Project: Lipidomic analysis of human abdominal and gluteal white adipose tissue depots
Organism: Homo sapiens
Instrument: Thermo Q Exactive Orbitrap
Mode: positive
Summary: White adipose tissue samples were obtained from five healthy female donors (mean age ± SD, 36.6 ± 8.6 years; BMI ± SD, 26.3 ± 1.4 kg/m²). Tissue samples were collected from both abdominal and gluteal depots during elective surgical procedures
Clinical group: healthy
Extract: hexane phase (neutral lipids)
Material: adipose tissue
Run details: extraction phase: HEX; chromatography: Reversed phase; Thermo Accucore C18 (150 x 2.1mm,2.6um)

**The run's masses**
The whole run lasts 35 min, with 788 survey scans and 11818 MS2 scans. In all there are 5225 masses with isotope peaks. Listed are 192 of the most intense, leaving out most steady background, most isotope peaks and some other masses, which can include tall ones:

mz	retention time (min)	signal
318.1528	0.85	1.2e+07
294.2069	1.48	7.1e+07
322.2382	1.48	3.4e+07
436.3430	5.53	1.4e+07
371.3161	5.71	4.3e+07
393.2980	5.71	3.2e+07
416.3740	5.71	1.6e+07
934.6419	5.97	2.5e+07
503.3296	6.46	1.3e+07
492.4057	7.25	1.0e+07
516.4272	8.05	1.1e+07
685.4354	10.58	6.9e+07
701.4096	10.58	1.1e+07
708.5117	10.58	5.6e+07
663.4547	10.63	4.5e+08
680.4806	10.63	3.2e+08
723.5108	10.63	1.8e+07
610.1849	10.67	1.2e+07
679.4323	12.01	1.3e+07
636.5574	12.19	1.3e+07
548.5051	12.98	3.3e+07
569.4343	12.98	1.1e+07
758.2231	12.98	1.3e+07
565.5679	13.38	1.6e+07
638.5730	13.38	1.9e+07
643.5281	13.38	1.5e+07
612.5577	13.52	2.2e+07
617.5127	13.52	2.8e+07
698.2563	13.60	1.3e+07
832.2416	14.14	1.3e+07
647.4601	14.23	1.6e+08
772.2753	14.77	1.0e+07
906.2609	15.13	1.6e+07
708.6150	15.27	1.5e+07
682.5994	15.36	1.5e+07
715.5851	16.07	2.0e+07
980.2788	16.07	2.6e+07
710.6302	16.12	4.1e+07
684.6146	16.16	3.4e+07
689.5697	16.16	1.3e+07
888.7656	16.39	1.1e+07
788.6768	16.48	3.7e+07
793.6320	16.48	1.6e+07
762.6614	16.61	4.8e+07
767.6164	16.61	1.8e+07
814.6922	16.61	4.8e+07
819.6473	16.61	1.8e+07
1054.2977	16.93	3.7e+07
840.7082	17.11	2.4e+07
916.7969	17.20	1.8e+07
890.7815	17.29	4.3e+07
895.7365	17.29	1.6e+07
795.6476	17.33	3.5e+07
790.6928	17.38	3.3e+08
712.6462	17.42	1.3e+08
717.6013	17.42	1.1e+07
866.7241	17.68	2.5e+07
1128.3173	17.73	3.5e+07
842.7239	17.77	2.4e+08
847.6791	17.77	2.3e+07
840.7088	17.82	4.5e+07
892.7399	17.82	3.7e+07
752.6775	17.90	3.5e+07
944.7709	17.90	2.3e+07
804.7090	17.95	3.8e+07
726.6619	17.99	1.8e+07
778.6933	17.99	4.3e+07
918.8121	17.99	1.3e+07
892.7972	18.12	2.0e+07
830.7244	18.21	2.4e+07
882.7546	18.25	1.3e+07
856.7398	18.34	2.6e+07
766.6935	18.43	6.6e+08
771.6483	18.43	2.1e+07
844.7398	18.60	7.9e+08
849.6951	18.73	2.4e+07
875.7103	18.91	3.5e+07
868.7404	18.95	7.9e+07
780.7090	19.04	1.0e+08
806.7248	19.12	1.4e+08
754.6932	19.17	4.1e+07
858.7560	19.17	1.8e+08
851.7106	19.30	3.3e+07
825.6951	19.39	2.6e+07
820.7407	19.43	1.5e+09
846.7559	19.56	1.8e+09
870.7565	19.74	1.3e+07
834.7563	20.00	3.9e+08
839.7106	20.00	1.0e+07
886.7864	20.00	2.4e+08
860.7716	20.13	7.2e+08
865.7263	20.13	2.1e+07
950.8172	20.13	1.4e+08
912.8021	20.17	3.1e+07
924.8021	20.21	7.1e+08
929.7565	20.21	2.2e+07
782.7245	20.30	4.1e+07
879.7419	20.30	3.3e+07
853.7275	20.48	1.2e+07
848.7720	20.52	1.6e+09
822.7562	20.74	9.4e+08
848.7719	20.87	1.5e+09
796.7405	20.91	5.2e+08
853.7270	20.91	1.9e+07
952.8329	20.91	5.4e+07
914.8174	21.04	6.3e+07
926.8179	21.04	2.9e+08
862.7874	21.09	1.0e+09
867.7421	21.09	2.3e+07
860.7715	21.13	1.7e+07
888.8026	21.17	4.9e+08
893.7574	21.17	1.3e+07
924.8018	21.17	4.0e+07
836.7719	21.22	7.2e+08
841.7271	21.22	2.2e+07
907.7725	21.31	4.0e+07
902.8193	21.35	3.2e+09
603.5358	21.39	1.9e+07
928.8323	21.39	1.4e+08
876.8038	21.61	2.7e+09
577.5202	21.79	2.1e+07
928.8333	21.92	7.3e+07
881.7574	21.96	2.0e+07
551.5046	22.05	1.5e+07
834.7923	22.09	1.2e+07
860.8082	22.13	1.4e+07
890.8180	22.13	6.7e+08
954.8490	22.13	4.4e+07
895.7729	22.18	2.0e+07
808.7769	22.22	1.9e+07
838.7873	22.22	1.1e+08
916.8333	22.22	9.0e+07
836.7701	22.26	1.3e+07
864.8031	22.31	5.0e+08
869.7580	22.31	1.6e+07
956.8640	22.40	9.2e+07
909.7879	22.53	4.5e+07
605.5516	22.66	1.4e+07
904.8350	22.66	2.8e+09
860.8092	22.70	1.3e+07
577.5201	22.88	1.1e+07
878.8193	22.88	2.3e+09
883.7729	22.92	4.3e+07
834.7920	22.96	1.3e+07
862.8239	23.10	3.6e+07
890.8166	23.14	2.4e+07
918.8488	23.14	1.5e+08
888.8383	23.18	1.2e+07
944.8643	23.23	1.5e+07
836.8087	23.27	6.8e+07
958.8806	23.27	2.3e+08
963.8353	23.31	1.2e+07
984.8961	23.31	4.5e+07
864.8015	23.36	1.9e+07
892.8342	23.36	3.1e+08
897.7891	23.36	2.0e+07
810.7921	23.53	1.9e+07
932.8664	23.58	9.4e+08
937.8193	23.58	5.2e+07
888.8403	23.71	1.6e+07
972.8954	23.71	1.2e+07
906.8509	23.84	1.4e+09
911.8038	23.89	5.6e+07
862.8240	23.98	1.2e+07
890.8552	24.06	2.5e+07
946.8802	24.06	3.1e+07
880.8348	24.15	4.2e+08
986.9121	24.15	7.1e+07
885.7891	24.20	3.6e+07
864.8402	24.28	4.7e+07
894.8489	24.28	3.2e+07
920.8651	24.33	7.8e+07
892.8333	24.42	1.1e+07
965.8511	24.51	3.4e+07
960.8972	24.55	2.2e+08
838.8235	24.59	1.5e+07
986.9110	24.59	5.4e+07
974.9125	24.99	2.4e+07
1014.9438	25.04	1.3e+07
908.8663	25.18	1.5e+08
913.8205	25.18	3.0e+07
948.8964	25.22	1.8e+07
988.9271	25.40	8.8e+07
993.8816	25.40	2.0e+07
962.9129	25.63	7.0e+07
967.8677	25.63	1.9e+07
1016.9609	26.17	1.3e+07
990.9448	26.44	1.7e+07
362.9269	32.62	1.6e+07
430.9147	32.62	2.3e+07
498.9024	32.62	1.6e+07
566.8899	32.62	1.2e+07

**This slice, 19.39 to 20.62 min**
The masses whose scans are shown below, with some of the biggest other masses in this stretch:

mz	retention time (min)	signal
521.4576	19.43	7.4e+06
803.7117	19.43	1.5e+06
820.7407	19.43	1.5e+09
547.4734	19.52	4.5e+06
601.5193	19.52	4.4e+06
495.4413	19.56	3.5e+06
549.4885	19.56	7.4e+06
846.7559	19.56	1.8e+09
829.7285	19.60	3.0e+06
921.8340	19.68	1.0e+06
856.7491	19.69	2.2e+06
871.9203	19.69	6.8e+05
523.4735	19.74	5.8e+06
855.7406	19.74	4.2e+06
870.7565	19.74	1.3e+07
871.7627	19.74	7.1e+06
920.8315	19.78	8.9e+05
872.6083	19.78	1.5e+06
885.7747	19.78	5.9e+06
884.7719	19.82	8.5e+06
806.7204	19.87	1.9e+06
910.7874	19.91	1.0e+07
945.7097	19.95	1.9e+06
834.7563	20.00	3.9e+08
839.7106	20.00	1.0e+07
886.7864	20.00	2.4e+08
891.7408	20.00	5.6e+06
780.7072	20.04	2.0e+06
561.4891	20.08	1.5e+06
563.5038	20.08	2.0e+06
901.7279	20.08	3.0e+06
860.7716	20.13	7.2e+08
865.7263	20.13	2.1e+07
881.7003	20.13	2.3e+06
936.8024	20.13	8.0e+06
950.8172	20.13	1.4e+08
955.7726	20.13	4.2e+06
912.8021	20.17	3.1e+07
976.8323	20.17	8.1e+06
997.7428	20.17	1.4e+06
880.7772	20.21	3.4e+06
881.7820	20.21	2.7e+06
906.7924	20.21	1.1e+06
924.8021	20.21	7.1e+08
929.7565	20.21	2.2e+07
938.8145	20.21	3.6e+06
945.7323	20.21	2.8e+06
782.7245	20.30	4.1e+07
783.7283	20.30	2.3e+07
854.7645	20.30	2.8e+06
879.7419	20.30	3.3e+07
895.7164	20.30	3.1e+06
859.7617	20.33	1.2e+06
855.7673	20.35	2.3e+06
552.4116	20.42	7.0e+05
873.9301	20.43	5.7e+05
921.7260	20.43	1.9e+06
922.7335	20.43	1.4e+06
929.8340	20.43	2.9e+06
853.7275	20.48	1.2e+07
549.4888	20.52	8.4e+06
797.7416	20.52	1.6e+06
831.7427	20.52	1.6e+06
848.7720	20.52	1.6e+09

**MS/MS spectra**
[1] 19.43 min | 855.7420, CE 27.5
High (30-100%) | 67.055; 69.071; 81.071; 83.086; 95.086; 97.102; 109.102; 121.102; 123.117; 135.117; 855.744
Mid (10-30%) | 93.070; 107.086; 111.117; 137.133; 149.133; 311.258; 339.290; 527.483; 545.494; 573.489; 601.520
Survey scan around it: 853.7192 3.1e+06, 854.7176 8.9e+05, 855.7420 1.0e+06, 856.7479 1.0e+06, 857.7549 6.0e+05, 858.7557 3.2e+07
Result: Small ions: 137.133 C10H17+, 111.117 C8H15+, 109.102 C8H13+, 107.086 C8H11+, 97.102 C7H13+, 95.086 C7H11+, 93.070 C7H9+, 83.086 C6H11+, 81.071 C6H9+, 69.071 C5H9+, 67.055 C5H7+. Formula: undetermined. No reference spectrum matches.

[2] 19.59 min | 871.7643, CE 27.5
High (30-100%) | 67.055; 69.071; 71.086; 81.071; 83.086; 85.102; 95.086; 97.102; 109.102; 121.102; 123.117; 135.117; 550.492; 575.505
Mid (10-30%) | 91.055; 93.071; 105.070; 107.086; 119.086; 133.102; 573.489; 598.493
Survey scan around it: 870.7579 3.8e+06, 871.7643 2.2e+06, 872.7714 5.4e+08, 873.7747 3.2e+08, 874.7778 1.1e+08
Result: Small ions: 133.102 C10H13+, 119.086 C9H11+, 109.102 C8H13+, 107.086 C8H11+, 105.070 C8H9+, 97.102 C7H13+, 95.086 C7H11+, 93.071 C7H9+, 91.055 C7H7+, 85.102 C6H13+, 83.086 C6H11+, 81.071 C6H9+, 71.086 C5H11+, 69.071 C5H9+, 67.055 C5H7+. Often a marker: 91.055 (benzyl or tropylium); isomers are possible. Formula: undetermined. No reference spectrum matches.

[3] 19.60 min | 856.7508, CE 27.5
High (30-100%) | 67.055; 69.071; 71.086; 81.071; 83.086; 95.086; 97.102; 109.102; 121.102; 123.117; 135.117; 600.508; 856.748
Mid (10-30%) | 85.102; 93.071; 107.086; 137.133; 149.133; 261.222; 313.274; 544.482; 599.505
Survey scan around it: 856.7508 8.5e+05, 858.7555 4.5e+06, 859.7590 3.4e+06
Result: Tentative composition C55H99O6+.

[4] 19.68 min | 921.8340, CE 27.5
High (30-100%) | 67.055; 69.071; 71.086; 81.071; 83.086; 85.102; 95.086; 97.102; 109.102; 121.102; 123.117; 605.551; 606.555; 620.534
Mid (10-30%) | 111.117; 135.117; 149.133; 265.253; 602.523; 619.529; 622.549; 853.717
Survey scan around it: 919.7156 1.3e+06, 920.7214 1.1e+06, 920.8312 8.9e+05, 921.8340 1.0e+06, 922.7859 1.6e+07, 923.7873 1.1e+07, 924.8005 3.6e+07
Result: Tentative composition C57H110NO7+.

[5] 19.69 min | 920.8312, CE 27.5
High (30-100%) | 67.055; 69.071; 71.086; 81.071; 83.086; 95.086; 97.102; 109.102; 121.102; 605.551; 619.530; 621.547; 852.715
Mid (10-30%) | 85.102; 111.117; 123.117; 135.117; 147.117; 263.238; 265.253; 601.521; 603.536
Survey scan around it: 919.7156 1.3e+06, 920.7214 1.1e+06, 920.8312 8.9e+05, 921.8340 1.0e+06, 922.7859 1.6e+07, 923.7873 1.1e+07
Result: Tentative composition C57H110NO7+. The spectrum may be mixed.
Assigned peaks:
- 621.547 C39H73O5+
- 619.530 C39H71O5+
- 605.551 C39H73O4+
- 603.536 C39H71O4+
- 265.253 C18H33O+
- 263.238 C18H31O+
- 147.117 C11H15+
- 111.117 C8H15+
- 109.102 C8H13+
- 97.102 C7H13+
- 95.086 C7H11+
- 85.102 C6H13+
- 83.086 C6H11+
- 81.071 C6H9+
- 71.086 C5H11+
- 69.071 C5H9+
- 67.055 C5H7+

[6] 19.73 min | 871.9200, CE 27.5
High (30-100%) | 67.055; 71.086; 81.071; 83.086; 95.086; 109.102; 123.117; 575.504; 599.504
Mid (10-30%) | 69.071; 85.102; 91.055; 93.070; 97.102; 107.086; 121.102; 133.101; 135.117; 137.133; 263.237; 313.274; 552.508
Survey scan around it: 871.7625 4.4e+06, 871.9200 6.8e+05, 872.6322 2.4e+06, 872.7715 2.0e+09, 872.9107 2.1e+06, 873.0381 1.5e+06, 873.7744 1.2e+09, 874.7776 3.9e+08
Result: Small ions: 137.133 C10H17+, 133.101 C10H13+, 109.102 C8H13+, 107.086 C8H11+, 97.102 C7H13+, 95.086 C7H11+, 93.070 C7H9+, 91.055 C7H7+, 85.102 C6H13+, 83.086 C6H11+, 81.071 C6H9+, 71.086 C5H11+, 69.071 C5H9+, 67.055 C5H7+. Formula: undetermined. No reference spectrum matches. The spectrum may be mixed.

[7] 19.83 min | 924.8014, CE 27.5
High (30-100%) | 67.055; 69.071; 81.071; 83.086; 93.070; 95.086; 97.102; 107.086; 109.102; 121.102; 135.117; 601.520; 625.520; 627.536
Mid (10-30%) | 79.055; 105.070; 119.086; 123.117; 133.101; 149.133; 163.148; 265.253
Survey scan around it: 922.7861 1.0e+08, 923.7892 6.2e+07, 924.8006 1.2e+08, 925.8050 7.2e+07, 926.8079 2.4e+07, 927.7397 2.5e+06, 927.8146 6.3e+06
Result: triacylglycerol; TG 56:6; C59H102O6; [M+NH4]+.
Assigned peaks:
- 627.536 C41H71O4+
- 601.520 C39H69O4+
- 163.148 C12H19+
- 133.101 C10H13+
- 119.086 C9H11+
- 109.102 C8H13+
- 107.086 C8H11+
- 105.070 C8H9+
- 97.102 C7H13+
- 95.086 C7H11+
- 93.070 C7H9+
- 83.086 C6H11+
- 81.071 C6H9+
- 79.055 C6H7+
- 69.071 C5H9+
- 67.055 C5H7+

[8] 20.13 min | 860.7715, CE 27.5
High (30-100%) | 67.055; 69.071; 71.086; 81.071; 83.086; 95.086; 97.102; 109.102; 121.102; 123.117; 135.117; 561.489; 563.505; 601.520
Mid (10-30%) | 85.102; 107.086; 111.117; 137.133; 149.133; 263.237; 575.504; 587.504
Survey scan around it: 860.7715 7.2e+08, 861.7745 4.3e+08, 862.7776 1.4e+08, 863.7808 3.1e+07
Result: [M+NH4]+ of TG 51:3, C54H98O6 (rule-based lipid annotation).
Assigned peaks:
- 601.520 C39H69O4+
- 587.504 C38H67O4+
- 575.504 C37H67O4+
- 563.505 C36H67O4+
- 561.489 C36H65O4+
- 263.237 C18H31O+
- 137.133 C10H17+
- 111.117 C8H15+
- 109.102 C8H13+
- 107.086 C8H11+
- 97.102 C7H13+
- 95.086 C7H11+
- 85.102 C6H13+
- 83.086 C6H11+
- 81.071 C6H9+
- 71.086 C5H11+
- 69.071 C5H9+
- 67.055 C5H7+

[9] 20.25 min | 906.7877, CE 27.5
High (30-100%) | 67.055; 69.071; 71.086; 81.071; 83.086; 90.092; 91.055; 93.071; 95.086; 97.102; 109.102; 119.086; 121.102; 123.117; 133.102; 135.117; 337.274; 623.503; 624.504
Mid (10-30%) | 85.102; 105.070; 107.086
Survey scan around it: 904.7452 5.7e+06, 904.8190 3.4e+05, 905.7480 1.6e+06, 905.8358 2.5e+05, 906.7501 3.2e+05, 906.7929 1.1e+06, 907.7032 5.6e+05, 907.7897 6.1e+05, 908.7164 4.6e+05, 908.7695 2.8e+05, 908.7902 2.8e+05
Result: Small ions: 133.102 C10H13+, 119.086 C9H11+, 109.102 C8H13+, 107.086 C8H11+, 105.070 C8H9+, 97.102 C7H13+, 95.086 C7H11+, 93.071 C7H9+, 91.055 C7H7+, 90.092 C4H12NO+, 85.102 C6H13+, 83.086 C6H11+, 81.071 C6H9+, 71.086 C5H11+, 69.071 C5H9+, 67.055 C5H7+. Often a marker: 91.055 (benzyl or tropylium); isomers are possible. Formula: undetermined. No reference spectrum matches.

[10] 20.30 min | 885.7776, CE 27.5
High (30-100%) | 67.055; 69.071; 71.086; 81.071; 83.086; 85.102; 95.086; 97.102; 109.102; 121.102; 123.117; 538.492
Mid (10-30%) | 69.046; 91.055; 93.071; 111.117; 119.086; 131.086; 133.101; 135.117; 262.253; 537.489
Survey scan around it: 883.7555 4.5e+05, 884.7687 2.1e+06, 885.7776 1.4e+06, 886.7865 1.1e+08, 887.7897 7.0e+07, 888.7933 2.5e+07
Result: Ion formula C56H102NO6+; adduct and structure open. Estimated probability 0.98. Class: Glycerolipids. What was isolated is the M+1 isotope of that ion.

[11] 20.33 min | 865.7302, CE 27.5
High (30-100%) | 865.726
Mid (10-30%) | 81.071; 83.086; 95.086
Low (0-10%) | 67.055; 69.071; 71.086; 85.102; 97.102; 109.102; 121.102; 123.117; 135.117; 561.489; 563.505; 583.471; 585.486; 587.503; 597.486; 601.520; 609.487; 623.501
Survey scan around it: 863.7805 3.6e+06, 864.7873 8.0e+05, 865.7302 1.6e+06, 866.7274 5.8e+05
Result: This mass peaks at the same time as that of scan 8, and the two masses fit one molecule, C54H98O6, as [M+NH4]+ there and [M+Na]+ here. That would make the ion C54H98NaO6+.
Assigned peaks:
- 865.726 C54H98NaO6+ precursor
- 609.487 C38H66NaO4+
- 597.486 C37H66NaO4+
- 587.503 C36H68NaO4+
- 585.486 C36H66NaO4+
- 583.471 C36H64NaO4+
- 109.102 C8H13+
- 97.102 C7H13+
- 95.086 C7H11+
- 85.102 C6H13+
- 83.086 C6H11+
- 81.071 C6H9+
- 71.086 C5H11+
- 69.071 C5H9+
- 67.055 C5H7+

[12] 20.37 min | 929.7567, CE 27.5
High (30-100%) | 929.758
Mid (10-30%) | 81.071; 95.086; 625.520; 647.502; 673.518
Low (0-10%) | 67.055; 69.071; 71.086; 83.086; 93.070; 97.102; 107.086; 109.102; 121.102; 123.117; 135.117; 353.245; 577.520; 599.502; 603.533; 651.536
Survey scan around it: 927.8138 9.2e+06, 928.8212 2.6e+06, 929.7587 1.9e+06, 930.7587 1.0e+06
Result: This mass peaks at the same time as that of scan 7, and together they fit one molecule, C59H102O6, as [M+NH4]+ there and [M+Na]+ here. The ion is then C59H102NaO6+.
Assigned peaks:
- 929.758 C59H102NaO6+ precursor
- 673.518 C43H70NaO4+
- 647.502 C41H68NaO4+
- 625.520 C39H70NaO4+
- 599.502 C37H68NaO4+
- 109.102 C8H13+
- 107.086 C8H11+
- 97.102 C7H13+
- 95.086 C7H11+
- 93.070 C7H9+
- 83.086 C6H11+
- 81.071 C6H9+
- 71.086 C5H11+
- 69.071 C5H9+
- 67.055 C5H7+

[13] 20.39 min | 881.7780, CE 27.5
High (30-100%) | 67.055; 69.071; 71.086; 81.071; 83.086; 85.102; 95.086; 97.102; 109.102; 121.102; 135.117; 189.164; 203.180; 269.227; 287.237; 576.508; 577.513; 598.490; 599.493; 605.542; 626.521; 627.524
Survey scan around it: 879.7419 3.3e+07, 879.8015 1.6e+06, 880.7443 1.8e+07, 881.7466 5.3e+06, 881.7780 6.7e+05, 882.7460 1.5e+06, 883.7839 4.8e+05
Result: Small ions: 109.102 C8H13+, 97.102 C7H13+, 95.086 C7H11+, 85.102 C6H13+, 83.086 C6H11+, 81.071 C6H9+, 71.086 C5H11+, 69.071 C5H9+, 67.055 C5H7+. Formula: undetermined. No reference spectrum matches. The spectrum may be mixed.

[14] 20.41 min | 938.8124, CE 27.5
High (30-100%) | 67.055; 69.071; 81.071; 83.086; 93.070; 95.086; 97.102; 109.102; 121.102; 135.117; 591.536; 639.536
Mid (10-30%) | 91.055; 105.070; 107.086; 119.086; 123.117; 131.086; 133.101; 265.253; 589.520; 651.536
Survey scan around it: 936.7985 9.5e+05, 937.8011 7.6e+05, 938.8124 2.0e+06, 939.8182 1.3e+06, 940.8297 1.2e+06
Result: Tentative composition C60H106NO6+.

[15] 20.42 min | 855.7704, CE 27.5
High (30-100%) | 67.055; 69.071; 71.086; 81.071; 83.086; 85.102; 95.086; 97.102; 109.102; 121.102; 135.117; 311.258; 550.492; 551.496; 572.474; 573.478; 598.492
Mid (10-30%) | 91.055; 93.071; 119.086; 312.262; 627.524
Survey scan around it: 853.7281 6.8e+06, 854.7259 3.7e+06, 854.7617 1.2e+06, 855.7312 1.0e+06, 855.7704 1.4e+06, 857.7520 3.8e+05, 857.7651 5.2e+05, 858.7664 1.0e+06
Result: Small ions: 119.086 C9H11+, 109.102 C8H13+, 97.102 C7H13+, 95.086 C7H11+, 93.071 C7H9+, 91.055 C7H7+, 85.102 C6H13+, 83.086 C6H11+, 81.071 C6H9+, 71.086 C5H11+, 69.071 C5H9+, 67.055 C5H7+. Often a marker: 91.055 (benzyl or tropylium); isomers are possible. Formula: undetermined. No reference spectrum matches.

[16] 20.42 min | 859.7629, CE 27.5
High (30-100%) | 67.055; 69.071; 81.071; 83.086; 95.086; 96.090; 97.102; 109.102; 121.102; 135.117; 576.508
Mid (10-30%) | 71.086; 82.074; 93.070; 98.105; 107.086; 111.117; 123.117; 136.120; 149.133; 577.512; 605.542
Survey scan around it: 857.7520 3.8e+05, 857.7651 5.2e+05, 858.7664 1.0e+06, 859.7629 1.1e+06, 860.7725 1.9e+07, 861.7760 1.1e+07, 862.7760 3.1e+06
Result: Tentative composition C54H100NO6+. What was isolated is the M+1 isotope of that ion. Estimated probability 0.88.

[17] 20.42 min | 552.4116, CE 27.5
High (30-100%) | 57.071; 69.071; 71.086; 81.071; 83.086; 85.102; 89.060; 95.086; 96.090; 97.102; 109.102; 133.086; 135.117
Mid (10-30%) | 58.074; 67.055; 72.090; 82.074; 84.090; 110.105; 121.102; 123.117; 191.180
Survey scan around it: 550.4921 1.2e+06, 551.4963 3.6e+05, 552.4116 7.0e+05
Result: Tentative composition C28H58NO9+. The call may need more than this one scan. Estimated probability 0.78.
Assigned peaks:
- 191.180 C14H23+
- 133.086 C6H13O3+
- 109.102 C8H13+
- 97.102 C7H13+
- 95.086 C7H11+
- 89.060 C4H9O2+
- 85.102 C6H13+
- 83.086 C6H11+
- 81.071 C6H9+
- 71.086 C5H11+
- 69.071 C5H9+
- 67.055 C5H7+
- 57.071 C4H9+
Possible structures for C28H54O9 [M+NH4]+ (probability):
- CCCCCCCCCCCCCOCCOCCOCCOCCOCCOC(=O)CCC(=O)OC (in silico): 0.10
- not listed: 0.90

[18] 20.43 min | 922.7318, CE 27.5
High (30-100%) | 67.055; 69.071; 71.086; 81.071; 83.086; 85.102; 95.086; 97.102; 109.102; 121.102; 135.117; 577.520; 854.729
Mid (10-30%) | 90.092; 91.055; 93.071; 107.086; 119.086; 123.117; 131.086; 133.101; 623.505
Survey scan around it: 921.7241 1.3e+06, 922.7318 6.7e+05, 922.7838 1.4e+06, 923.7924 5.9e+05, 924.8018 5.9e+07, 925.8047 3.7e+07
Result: Small ions: 133.101 C10H13+, 131.086 C10H11+, 119.086 C9H11+, 109.102 C8H13+, 107.086 C8H11+, 97.102 C7H13+, 95.086 C7H11+, 93.071 C7H9+, 91.055 C7H7+, 90.092 C4H12NO+, 85.102 C6H13+, 83.086 C6H11+, 81.071 C6H9+, 71.086 C5H11+, 69.071 C5H9+, 67.055 C5H7+. Often a marker: 91.055 (benzyl or tropylium); isomers are possible. Formula: undetermined. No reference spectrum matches. The spectrum may be mixed.

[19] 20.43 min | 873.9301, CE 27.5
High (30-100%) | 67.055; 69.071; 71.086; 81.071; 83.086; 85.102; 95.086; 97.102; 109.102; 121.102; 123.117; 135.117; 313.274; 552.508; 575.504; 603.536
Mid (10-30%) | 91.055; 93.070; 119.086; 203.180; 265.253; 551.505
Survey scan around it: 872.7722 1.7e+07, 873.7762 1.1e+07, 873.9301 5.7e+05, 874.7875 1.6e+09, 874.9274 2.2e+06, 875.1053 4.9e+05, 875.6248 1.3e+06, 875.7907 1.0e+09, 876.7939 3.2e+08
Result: Small ions: 119.086 C9H11+, 109.102 C8H13+, 97.102 C7H13+, 95.086 C7H11+, 93.070 C7H9+, 91.055 C7H7+, 85.102 C6H13+, 83.086 C6H11+, 81.071 C6H9+, 71.086 C5H11+, 69.071 C5H9+, 67.055 C5H7+. Often a marker: 91.055 (benzyl or tropylium); isomers are possible. Formula: undetermined. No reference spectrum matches. The spectrum may be mixed.

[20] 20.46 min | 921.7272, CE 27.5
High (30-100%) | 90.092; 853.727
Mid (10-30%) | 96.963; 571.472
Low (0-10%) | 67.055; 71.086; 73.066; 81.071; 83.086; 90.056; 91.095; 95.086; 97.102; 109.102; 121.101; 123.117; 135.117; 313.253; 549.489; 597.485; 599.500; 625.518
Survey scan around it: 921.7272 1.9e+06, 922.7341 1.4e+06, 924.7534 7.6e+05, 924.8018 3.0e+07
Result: Small ions: 109.102 C8H13+, 95.086 C7H11+, 90.092 C4H12NO+, 90.056 C3H8NO2+, 81.071 C6H9+, 73.066 C4H9O+. Formula: undetermined. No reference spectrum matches.

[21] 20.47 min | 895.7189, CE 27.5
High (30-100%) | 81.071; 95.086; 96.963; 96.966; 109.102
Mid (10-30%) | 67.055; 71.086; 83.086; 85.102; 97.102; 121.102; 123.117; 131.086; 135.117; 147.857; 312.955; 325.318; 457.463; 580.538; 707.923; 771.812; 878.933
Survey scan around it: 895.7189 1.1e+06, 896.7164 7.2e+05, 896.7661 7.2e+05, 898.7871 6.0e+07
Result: Tentative composition C55H100KO6+. Another ion of the same compound would help confirm this. Estimated probability 0.75.
Assigned peaks:
- 457.463 C29H61O3+
- 131.086 C10H11+
- 109.102 C8H13+
- 97.102 C7H13+
- 95.086 C7H11+
- 85.102 C6H13+
- 83.086 C6H11+
- 81.071 C6H9+
- 71.086 C5H11+
- 67.055 C5H7+

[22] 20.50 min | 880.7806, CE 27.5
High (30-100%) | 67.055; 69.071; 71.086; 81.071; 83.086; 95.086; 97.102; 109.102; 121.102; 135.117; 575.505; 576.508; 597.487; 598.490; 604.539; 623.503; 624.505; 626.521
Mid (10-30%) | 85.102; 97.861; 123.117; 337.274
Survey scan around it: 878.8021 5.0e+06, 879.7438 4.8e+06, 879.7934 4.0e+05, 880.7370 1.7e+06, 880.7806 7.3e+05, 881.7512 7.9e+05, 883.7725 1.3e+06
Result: Small ions: 109.102 C8H13+, 97.102 C7H13+, 95.086 C7H11+, 85.102 C6H13+, 83.086 C6H11+, 81.071 C6H9+, 71.086 C5H11+, 69.071 C5H9+, 67.055 C5H7+. Formula: undetermined. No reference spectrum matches. The spectrum may be mixed.

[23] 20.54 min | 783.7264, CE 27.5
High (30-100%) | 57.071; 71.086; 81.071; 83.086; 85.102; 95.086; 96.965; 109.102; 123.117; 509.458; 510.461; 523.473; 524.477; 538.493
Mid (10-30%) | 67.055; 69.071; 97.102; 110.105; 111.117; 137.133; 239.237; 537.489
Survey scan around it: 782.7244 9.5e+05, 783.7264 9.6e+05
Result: Ion formula C48H96NO6+; adduct and structure open. Estimated probability 0.97. Class: Glycerolipids. What was isolated is the M+1 isotope of that ion.

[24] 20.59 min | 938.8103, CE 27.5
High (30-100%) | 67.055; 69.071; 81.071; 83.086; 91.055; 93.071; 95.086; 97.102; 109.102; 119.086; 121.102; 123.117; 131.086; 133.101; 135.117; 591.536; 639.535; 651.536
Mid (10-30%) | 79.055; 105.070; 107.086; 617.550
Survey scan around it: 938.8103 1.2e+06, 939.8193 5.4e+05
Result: Tentative composition C60H106NO6+.

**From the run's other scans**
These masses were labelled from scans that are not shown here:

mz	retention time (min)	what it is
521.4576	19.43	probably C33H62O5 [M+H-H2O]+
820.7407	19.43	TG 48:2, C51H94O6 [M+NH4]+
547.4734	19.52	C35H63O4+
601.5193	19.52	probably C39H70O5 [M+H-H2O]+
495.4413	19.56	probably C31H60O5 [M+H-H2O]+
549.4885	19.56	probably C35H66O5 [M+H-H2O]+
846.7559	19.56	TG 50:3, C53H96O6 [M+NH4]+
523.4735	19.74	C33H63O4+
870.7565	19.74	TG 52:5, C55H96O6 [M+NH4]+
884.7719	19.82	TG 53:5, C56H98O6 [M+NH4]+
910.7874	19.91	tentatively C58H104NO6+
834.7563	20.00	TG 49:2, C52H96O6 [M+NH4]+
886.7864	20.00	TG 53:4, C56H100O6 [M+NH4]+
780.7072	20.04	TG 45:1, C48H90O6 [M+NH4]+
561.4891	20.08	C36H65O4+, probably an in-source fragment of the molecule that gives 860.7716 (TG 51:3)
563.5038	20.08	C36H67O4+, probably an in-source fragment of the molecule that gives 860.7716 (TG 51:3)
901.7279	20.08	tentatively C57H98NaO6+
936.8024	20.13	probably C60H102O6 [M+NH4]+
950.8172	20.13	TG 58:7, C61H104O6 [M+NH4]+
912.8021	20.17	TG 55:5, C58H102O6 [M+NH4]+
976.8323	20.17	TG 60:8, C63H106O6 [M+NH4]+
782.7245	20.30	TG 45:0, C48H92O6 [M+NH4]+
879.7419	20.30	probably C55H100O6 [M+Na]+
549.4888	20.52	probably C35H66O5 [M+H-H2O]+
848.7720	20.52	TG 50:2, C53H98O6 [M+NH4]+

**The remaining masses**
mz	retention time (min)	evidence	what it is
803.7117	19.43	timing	probably [M+H]+ of the molecule that gives 820.7407 (TG 48:2)
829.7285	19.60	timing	probably [M+H]+ of the molecule that gives 846.7559 (TG 50:3)
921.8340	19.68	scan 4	perhaps an isotope peak of C57H110NO7+
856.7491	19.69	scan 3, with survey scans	probably an isotope peak of 855.7406
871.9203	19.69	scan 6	unassigned
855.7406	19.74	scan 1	unassigned
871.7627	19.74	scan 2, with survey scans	probably an isotope peak of 870.7565
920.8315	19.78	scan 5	tentatively C57H110NO7+ (the spectrum may be mixed)
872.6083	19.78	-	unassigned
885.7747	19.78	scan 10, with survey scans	probably an isotope peak of 884.7719
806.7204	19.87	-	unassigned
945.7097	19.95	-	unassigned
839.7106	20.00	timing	probably [M+Na]+ of the molecule that gives 834.7563 (TG 49:2)
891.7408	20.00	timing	probably [M+Na]+ of the molecule that gives 886.7864 (TG 53:4)
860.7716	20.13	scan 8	TG 51:3, C54H98O6 [M+NH4]+
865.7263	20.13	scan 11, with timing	probably [M+Na]+ of the molecule that gives 860.7716 (TG 51:3)
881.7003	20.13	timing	probably [M+K]+ of the molecule that gives 860.7716 (TG 51:3)
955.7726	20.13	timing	probably [M+Na]+ of the molecule that gives 950.8172 (TG 58:7)
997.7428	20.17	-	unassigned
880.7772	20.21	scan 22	unassigned
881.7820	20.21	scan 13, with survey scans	probably an isotope peak of 880.7772
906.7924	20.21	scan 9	unassigned
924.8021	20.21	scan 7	TG 56:6, C59H102O6 [M+NH4]+
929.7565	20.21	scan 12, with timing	probably [M+Na]+ of the molecule that gives 924.8021 (TG 56:6)
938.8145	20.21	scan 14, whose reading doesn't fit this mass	unassigned
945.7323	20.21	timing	probably [M+K]+ of the molecule that gives 924.8021 (TG 56:6)
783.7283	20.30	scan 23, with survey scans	probably an isotope peak of 782.7245
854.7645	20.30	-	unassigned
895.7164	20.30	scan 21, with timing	probably [M+K]+ of the molecule that gives 879.7419 (C55H100O6)
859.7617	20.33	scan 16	perhaps an isotope peak of C54H100NO6+
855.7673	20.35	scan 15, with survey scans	probably an isotope peak of 854.7645
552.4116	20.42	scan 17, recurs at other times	tentatively C28H58NO9+ (perhaps background, or a peak's tail)
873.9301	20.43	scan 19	unassigned
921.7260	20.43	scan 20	unassigned
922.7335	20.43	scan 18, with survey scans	probably an isotope peak of 921.7260
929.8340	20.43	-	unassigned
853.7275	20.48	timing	probably [M+Na]+ of the molecule that gives 848.7720 (TG 50:2)
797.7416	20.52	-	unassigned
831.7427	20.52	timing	probably [M+H]+ of the molecule that gives 848.7720 (TG 50:2)

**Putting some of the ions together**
- At 19.43 min, 2 masses probably come from one molecule, TG 48:2 (C51H94O6): 820.7407 [M+NH4]+ and 803.7117 [M+H]+.
- At 19.56 min, 2 masses probably come from one molecule, TG 50:3 (C53H96O6): 846.7559 [M+NH4]+ and 829.7285 [M+H]+.
- At 20.00 min, 2 masses probably come from one molecule, TG 49:2 (C52H96O6): 834.7563 [M+NH4]+ and 839.7106 [M+Na]+.
- At 20.00 min, 2 masses probably come from one molecule, TG 53:4 (C56H100O6): 886.7864 [M+NH4]+ and 891.7408 [M+Na]+.
- At 20.13 min, 5 masses probably come from one molecule, TG 51:3 (C54H98O6): 860.7716 [M+NH4]+, 865.7263 [M+Na]+, 881.7003 [M+K]+, 561.4891 fragment and 563.5038 fragment.
- At 20.13 min, 2 masses probably come from one molecule, TG 58:7 (C61H104O6): 950.8172 [M+NH4]+ and 955.7726 [M+Na]+.
- At 20.21 min, 3 masses probably come from one molecule, TG 56:6 (C59H102O6): 924.8021 [M+NH4]+, 929.7565 [M+Na]+ and 945.7323 [M+K]+.
- At 20.30 min, 2 masses probably come from one molecule, C55H100O6: 879.7419 [M+Na]+ and 895.7164 [M+K]+.
- At 20.52 min, 3 masses probably come from one molecule, TG 50:2 (C53H98O6): 848.7720 [M+NH4]+, 831.7427 [M+H]+ and 853.7275 [M+Na]+.